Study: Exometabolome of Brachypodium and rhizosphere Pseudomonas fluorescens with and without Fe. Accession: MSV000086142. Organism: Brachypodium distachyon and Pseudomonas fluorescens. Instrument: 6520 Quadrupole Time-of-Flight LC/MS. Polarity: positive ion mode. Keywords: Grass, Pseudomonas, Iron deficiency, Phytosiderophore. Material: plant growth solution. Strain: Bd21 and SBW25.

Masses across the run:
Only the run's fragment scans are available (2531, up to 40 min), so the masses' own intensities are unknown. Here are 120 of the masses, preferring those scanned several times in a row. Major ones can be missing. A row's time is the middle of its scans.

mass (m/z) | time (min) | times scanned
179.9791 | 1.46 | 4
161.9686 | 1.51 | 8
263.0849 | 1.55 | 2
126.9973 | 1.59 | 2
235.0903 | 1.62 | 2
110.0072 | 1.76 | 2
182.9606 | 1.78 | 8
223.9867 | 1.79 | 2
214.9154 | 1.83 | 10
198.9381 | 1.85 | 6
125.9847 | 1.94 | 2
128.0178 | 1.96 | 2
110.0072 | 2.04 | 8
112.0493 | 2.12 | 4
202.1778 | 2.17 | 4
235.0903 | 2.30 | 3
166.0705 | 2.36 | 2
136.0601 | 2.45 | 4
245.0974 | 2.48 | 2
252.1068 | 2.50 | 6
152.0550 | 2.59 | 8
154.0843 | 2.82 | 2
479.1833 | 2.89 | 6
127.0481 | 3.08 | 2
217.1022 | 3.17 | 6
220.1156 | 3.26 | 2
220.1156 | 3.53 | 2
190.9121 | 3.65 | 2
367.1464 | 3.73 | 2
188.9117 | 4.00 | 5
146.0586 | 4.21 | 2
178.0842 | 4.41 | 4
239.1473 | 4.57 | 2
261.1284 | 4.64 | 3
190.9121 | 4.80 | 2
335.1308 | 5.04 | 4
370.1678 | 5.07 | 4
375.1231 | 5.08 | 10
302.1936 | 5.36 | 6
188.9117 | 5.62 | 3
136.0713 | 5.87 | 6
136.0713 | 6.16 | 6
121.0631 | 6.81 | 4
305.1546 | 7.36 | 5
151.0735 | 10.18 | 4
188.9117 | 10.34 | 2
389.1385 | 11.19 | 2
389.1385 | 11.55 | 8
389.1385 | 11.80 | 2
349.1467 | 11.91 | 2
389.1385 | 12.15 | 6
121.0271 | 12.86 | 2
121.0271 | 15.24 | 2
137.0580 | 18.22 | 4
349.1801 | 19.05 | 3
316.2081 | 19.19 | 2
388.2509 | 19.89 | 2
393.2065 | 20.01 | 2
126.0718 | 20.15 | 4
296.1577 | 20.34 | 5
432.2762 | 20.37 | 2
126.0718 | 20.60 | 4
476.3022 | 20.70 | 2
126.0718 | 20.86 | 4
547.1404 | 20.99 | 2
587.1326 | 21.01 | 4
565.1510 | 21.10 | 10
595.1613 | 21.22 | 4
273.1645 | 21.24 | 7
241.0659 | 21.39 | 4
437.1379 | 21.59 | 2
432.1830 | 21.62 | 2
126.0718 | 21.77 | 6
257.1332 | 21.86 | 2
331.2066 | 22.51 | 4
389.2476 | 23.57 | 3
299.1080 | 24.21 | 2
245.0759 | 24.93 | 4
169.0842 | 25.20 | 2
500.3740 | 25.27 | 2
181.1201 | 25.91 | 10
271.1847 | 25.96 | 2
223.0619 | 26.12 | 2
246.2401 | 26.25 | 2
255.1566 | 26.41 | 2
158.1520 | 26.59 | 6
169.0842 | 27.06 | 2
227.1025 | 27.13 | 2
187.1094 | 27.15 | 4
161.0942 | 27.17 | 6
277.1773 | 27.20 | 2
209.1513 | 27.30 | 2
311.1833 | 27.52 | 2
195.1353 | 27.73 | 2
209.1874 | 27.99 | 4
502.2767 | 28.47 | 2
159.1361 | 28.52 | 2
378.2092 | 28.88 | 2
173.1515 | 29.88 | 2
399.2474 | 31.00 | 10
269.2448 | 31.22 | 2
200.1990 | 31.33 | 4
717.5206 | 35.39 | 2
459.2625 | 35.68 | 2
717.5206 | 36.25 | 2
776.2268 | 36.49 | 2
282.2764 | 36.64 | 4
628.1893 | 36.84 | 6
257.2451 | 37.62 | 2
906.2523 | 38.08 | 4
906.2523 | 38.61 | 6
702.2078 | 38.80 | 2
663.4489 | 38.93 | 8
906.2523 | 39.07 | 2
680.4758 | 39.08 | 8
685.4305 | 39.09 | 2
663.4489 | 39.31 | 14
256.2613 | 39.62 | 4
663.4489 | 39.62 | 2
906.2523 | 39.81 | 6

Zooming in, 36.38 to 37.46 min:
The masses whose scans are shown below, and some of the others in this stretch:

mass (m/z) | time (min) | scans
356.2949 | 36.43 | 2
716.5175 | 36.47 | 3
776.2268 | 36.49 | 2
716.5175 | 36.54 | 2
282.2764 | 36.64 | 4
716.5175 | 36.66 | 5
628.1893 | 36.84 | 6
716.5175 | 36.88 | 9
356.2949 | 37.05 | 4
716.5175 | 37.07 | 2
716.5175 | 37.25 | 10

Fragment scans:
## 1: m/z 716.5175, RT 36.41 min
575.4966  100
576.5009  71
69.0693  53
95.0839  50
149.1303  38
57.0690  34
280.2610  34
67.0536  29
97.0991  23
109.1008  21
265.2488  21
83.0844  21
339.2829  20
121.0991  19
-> phosphatidylethanolamine; PE 34:2; C39H74NO8P; [M+H]+.
Fragment ions:
- 57.0690 C4H9+
- 67.0536 C5H7+
- 69.0693 C5H9+
- 83.0844 C6H11+
- 95.0839 C7H11+
- 109.1008 C8H13+
- 121.0991 C9H13+
- 149.1303 C11H17+
- 265.2488 C18H33O+
- 280.2610 C18H34NO+
- 575.4966 C37H67O4+

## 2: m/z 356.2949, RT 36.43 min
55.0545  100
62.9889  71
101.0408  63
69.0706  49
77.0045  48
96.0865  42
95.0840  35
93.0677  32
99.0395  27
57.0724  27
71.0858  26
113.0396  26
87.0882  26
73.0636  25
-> Low-mass fragments fit 95.0840 C7H11+, 71.0858 C5H11+, 55.0545 C4H7+. Candidate ion formulas, none certain: C21H42NOS+, score 0.49.

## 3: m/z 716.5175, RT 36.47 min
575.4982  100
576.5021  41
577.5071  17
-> Level 3: PE 34:2 | C39H74NO8P | [M+H]+. Sum composition; the individual chains are not resolved.
Fragment ions:
- 575.4982 C37H67O4+

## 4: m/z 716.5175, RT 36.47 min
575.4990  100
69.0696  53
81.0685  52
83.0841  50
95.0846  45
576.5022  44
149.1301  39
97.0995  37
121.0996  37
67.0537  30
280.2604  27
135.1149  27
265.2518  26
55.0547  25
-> [M+H]+ of PE 34:2, C39H74NO8P (rule-based lipid annotation). Sum composition; the individual chains are not resolved.
Fragment ions:
- 55.0547 C4H7+
- 67.0537 C5H7+
- 69.0696 C5H9+
- 81.0685 C6H9+
- 83.0841 C6H11+
- 95.0846 C7H11+
- 97.0995 C7H13+
- 121.0996 C9H13+
- 135.1149 C10H15+
- 265.2518 C18H33O+
- 280.2604 C18H34NO+
- 575.4990 C37H67O4+

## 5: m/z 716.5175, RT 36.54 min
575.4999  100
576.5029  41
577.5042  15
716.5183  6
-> Level 3: PE 34:2 | C39H74NO8P | [M+H]+. Only the total of carbons and double bonds is known.
Fragment ions:
- 575.4999 C37H67O4+
- 716.5183 C39H75NO8P+ (precursor)

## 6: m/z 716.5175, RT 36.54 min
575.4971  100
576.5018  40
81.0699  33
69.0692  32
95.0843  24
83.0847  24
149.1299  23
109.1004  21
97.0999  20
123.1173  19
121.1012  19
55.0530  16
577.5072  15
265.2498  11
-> [M+H]+ of PE 34:2, C39H74NO8P (rule-based lipid annotation).
Fragment ions:
- 55.0530 C4H7+
- 69.0692 C5H9+
- 81.0699 C6H9+
- 83.0847 C6H11+
- 95.0843 C7H11+
- 97.0999 C7H13+
- 109.1004 C8H13+
- 121.1012 C9H13+
- 265.2498 C18H33O+
- 575.4971 C37H67O4+

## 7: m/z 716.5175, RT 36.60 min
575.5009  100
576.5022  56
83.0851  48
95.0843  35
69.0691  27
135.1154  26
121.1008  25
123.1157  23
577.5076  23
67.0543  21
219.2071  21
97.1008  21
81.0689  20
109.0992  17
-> Lipid: PE 34:2 (C39H74NO8P, [M+H]+).
Fragment ions:
- 67.0543 C5H7+
- 69.0691 C5H9+
- 81.0689 C6H9+
- 83.0851 C6H11+
- 95.0843 C7H11+
- 97.1008 C7H13+
- 121.1008 C9H13+
- 123.1157 C9H15+
- 135.1154 C10H15+
- 575.5009 C37H67O4+

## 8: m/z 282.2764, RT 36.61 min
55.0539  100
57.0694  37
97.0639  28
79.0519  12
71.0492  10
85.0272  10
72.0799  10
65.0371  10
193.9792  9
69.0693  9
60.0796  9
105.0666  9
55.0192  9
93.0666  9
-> Likely formula C18H35NO ([M+H]+, ion C18H36NO+). Confidence 0.87. Class: Fatty Acyls.
Fragment ions:
- 55.0539 C4H7+
- 57.0694 C4H9+
- 60.0796 C3H10N+
- 65.0371 C5H5+
- 69.0693 C5H9+
- 71.0492 C4H7O+
- 72.0799 C4H10N+
- 97.0639 C6H9O+

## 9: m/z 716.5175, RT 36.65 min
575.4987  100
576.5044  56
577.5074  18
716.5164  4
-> Lipid: PE 34:2 (C39H74NO8P, [M+H]+). Only the total of carbons and double bonds is known.
Fragment ions:
- 575.4987 C37H67O4+
- 576.5044 C33H71NO4P+
- 716.5164 C39H75NO8P+ (precursor)

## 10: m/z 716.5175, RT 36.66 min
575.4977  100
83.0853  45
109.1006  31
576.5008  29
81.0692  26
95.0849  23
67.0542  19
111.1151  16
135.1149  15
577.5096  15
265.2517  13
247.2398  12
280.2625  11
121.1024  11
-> phosphatidylethanolamine; PE 34:2; C39H74NO8P; [M+H]+.
Fragment ions:
- 67.0542 C5H7+
- 81.0692 C6H9+
- 83.0853 C6H11+
- 95.0849 C7H11+
- 109.1006 C8H13+
- 111.1151 C8H15+
- 135.1149 C10H15+
- 247.2398 C18H31+
- 265.2517 C18H33O+
- 280.2625 C18H34NO+
- 575.4977 C37H67O4+

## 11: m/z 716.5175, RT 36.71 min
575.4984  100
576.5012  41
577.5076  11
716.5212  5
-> Lipid: PE 34:2 (C39H74NO8P, [M+H]+).
Fragment ions:
- 575.4984 C37H67O4+
- 716.5212 C39H75NO8P+ (precursor)

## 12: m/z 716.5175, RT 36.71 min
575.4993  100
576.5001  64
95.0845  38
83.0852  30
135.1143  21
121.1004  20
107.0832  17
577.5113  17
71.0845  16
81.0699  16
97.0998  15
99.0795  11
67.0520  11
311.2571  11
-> [M+H]+ of PE 34:2, C39H74NO8P (rule-based lipid annotation).
Fragment ions:
- 71.0845 C5H11+
- 81.0699 C6H9+
- 83.0852 C6H11+
- 95.0845 C7H11+
- 97.0998 C7H13+
- 99.0795 C6H11O+
- 121.1004 C9H13+
- 311.2571 C19H35O3+
- 575.4993 C37H67O4+
- 577.5113 C37H69O4+

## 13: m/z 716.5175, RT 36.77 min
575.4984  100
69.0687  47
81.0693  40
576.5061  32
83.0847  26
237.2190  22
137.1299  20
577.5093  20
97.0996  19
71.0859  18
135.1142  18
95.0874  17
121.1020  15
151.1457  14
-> [M+H]+ of PE 34:2, C39H74NO8P (rule-based lipid annotation).
Fragment ions:
- 69.0687 C5H9+
- 71.0859 C5H11+
- 81.0693 C6H9+
- 83.0847 C6H11+
- 97.0996 C7H13+
- 237.2190 C16H29O+
- 575.4984 C37H67O4+
- 576.5061 C33H71NO4P+

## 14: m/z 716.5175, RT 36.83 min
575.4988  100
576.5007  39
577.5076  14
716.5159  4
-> Lipid: PE 34:2 (C39H74NO8P, [M+H]+).
Fragment ions:
- 575.4988 C37H67O4+
- 716.5159 C39H75NO8P+ (precursor)

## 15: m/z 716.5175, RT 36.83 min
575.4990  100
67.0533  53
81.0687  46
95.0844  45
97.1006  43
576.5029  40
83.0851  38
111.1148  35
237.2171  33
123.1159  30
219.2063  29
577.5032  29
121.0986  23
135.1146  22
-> Lipid: PE 34:2 (C39H74NO8P, [M+H]+).
Fragment ions:
- 67.0533 C5H7+
- 81.0687 C6H9+
- 83.0851 C6H11+
- 95.0844 C7H11+
- 97.1006 C7H13+
- 111.1148 C8H15+
- 123.1159 C9H15+
- 135.1146 C10H15+
- 575.4990 C37H67O4+

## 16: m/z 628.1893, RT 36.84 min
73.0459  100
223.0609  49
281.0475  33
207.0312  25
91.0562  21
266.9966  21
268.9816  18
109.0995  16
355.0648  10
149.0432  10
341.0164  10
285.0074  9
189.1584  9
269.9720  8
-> Likely siloxane background ion. This scan alone may not settle the call. Confidence 0.93.

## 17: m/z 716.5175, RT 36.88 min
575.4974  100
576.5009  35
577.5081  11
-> Fragments are those of a phosphatidylethanolamine. Mass fits PE 34:2, C39H74NO8P, as [M+H]+.
Fragment ions:
- 575.4974 C37H67O4+

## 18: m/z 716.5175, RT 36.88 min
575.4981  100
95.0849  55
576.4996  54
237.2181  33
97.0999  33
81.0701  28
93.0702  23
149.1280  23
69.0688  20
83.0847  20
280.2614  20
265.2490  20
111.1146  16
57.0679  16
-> Fragments are those of a phosphatidylethanolamine. Mass fits PE 34:2, C39H74NO8P, as [M+H]+.
Fragment ions:
- 69.0688 C5H9+
- 81.0701 C6H9+
- 83.0847 C6H11+
- 95.0849 C7H11+
- 97.0999 C7H13+
- 237.2181 C16H29O+
- 265.2490 C18H33O+
- 280.2614 C18H34NO+
- 575.4981 C37H67O4+

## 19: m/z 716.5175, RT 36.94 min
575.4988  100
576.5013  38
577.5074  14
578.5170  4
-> Lipid: PE 34:2 (C39H74NO8P, [M+H]+). Sum composition; the individual chains are not resolved.
Fragment ions:
- 575.4988 C37H67O4+

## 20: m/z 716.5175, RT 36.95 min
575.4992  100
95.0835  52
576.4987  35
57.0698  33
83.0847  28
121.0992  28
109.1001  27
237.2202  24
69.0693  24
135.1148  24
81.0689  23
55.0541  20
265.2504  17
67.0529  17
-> PE 34:2, C39H74NO8P, [M+H]+; phosphatidylethanolamine by its class-specific fragments.
Fragment ions:
- 55.0541 C4H7+
- 57.0698 C4H9+
- 67.0529 C5H7+
- 69.0693 C5H9+
- 81.0689 C6H9+
- 83.0847 C6H11+
- 109.1001 C8H13+
- 121.0992 C9H13+
- 135.1148 C10H15+
- 237.2202 C16H29O+
- 265.2504 C18H33O+
- 575.4992 C37H67O4+

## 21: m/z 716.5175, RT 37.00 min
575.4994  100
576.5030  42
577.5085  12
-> PE 34:2, C39H74NO8P, [M+H]+; phosphatidylethanolamine by its class-specific fragments.
Fragment ions:
- 575.4994 C37H67O4+

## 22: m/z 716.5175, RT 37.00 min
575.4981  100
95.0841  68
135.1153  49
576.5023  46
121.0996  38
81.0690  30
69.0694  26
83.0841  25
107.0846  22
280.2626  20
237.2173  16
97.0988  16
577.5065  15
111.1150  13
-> Lipid: PE 34:2 (C39H74NO8P, [M+H]+).
Fragment ions:
- 69.0694 C5H9+
- 81.0690 C6H9+
- 83.0841 C6H11+
- 95.0841 C7H11+
- 107.0846 C8H11+
- 111.1150 C8H15+
- 121.0996 C9H13+
- 135.1153 C10H15+
- 280.2626 C18H34NO+
- 575.4981 C37H67O4+

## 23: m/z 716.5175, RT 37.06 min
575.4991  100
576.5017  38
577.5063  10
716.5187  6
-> PE 34:2, C39H74NO8P, [M+H]+; phosphatidylethanolamine by its class-specific fragments. Only the total of carbons and double bonds is known.
Fragment ions:
- 575.4991 C37H67O4+
- 716.5187 C39H75NO8P+ (precursor)

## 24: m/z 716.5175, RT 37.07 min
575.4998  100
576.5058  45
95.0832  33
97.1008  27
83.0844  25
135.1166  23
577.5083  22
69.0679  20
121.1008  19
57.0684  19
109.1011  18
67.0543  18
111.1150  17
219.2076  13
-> phosphatidylethanolamine; PE 34:2; C39H74NO8P; [M+H]+.
Fragment ions:
- 57.0684 C4H9+
- 67.0543 C5H7+
- 83.0844 C6H11+
- 97.1008 C7H13+
- 109.1011 C8H13+
- 111.1150 C8H15+
- 121.1008 C9H13+
- 135.1166 C10H15+
- 219.2076 C16H27+
- 575.4998 C37H67O4+

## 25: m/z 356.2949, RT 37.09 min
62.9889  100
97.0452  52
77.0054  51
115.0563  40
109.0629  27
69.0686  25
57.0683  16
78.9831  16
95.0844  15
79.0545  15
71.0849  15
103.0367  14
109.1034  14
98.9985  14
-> Low-mass fragments fit 95.0844 C7H11+, 79.0545 C6H7+, 71.0849 C5H11+, 69.0686 C5H9+.

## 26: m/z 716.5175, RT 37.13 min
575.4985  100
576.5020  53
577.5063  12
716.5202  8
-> Fragments are those of a phosphatidylethanolamine. Mass fits PE 34:2, C39H74NO8P, as [M+H]+.
Fragment ions:
- 575.4985 C37H67O4+
- 716.5202 C39H75NO8P+ (precursor)

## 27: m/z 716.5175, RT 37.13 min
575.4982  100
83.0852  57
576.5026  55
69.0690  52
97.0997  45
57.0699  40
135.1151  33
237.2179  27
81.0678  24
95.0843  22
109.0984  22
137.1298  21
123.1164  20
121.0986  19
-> phosphatidylethanolamine; PE 34:2; C39H74NO8P; [M+H]+.
Fragment ions:
- 57.0699 C4H9+
- 69.0690 C5H9+
- 83.0852 C6H11+
- 95.0843 C7H11+
- 97.0997 C7H13+
- 123.1164 C9H15+
- 135.1151 C10H15+
- 237.2179 C16H29O+
- 575.4982 C37H67O4+
- 576.5026 C37H68O4+•

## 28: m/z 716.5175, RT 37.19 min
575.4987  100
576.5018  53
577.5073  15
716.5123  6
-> [M+H]+ of PE 34:2, C39H74NO8P (rule-based lipid annotation).
Fragment ions:
- 575.4987 C37H67O4+
- 716.5123 C39H75NO8P+ (precursor)

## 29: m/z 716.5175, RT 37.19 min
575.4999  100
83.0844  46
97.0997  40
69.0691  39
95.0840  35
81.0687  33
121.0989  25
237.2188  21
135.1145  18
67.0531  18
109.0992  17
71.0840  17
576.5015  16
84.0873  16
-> [M+H]+ of PE 34:2, C39H74NO8P (rule-based lipid annotation).
Fragment ions:
- 67.0531 C5H7+
- 69.0691 C5H9+
- 71.0840 C5H11+
- 81.0687 C6H9+
- 83.0844 C6H11+
- 95.0840 C7H11+
- 97.0997 C7H13+
- 109.0992 C8H13+
- 237.2188 C16H29O+
- 575.4999 C37H67O4+

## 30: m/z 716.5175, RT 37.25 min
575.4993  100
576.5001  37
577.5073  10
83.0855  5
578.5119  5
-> Fragments are those of a phosphatidylethanolamine. Mass fits PE 34:2, C39H74NO8P, as [M+H]+.
Fragment ions:
- 83.0855 C6H11+
- 575.4993 C37H67O4+

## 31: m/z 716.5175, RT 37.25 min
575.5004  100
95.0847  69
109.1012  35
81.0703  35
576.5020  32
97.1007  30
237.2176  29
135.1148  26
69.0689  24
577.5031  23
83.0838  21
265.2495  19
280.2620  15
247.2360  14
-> Fragments are those of a phosphatidylethanolamine. Mass fits PE 34:2, C39H74NO8P, as [M+H]+.
Fragment ions:
- 69.0689 C5H9+
- 83.0838 C6H11+
- 95.0847 C7H11+
- 97.1007 C7H13+
- 109.1012 C8H13+
- 135.1148 C10H15+
- 265.2495 C18H33O+
- 280.2620 C18H34NO+
- 575.5004 C37H67O4+

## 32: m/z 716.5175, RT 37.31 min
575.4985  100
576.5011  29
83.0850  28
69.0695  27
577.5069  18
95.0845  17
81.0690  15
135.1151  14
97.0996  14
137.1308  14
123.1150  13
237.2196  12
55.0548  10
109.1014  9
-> Fragments are those of a phosphatidylethanolamine. Mass fits PE 34:2, C39H74NO8P, as [M+H]+.
Fragment ions:
- 55.0548 C4H7+
- 69.0695 C5H9+
- 81.0690 C6H9+
- 83.0850 C6H11+
- 95.0845 C7H11+
- 97.0996 C7H13+
- 123.1150 C9H15+
- 135.1151 C10H15+
- 137.1308 C10H17+
- 237.2196 C16H29O+
- 575.4985 C37H67O4+

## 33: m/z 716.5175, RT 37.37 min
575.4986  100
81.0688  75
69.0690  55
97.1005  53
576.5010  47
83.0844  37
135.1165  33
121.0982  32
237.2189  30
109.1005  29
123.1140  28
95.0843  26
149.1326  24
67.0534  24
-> [M+H]+ of PE 34:2, C39H74NO8P (rule-based lipid annotation).
Fragment ions:
- 67.0534 C5H7+
- 69.0690 C5H9+
- 81.0688 C6H9+
- 83.0844 C6H11+
- 95.0843 C7H11+
- 97.1005 C7H13+
- 109.1005 C8H13+
- 135.1165 C10H15+
- 237.2189 C16H29O+
- 575.4986 C37H67O4+

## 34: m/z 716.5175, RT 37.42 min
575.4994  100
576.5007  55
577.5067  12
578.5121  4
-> [M+H]+ of PE 34:2, C39H74NO8P (rule-based lipid annotation).
Fragment ions:
- 575.4994 C37H67O4+

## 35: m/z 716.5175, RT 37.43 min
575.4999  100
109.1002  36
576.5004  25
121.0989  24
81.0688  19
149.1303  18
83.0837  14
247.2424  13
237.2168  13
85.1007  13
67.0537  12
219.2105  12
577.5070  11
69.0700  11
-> Lipid: PE 34:2 (C39H74NO8P, [M+H]+).
Fragment ions:
- 67.0537 C5H7+
- 69.0700 C5H9+
- 81.0688 C6H9+
- 85.1007 C6H13+
- 109.1002 C8H13+
- 149.1303 C11H17+
- 575.4999 C37H67O4+

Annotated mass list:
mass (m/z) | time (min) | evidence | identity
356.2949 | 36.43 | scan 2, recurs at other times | unlabelled (perhaps background, or a peak's tail)
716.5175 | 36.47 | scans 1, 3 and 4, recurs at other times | PE 34:2, C39H74NO8P [M+H]+ (perhaps background, or a peak's tail)
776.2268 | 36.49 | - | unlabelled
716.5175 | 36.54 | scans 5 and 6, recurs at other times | PE 34:2, C39H74NO8P [M+H]+ (perhaps background, or a peak's tail)
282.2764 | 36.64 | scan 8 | probably C18H35NO [M+H]+
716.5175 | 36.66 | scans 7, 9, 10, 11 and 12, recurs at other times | PE 34:2, C39H74NO8P [M+H]+ (perhaps background, or a peak's tail)
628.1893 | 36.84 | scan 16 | probably a siloxane background ion
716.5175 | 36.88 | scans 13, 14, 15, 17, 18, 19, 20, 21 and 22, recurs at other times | PE 34:2, C39H74NO8P [M+H]+ (perhaps background, or a peak's tail)
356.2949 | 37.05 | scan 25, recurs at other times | unlabelled (perhaps background, or a peak's tail)
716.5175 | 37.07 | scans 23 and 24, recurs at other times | PE 34:2, C39H74NO8P [M+H]+ (perhaps background, or a peak's tail)
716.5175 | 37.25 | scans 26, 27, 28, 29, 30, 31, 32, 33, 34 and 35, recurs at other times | PE 34:2, C39H74NO8P [M+H]+ (perhaps background, or a peak's tail)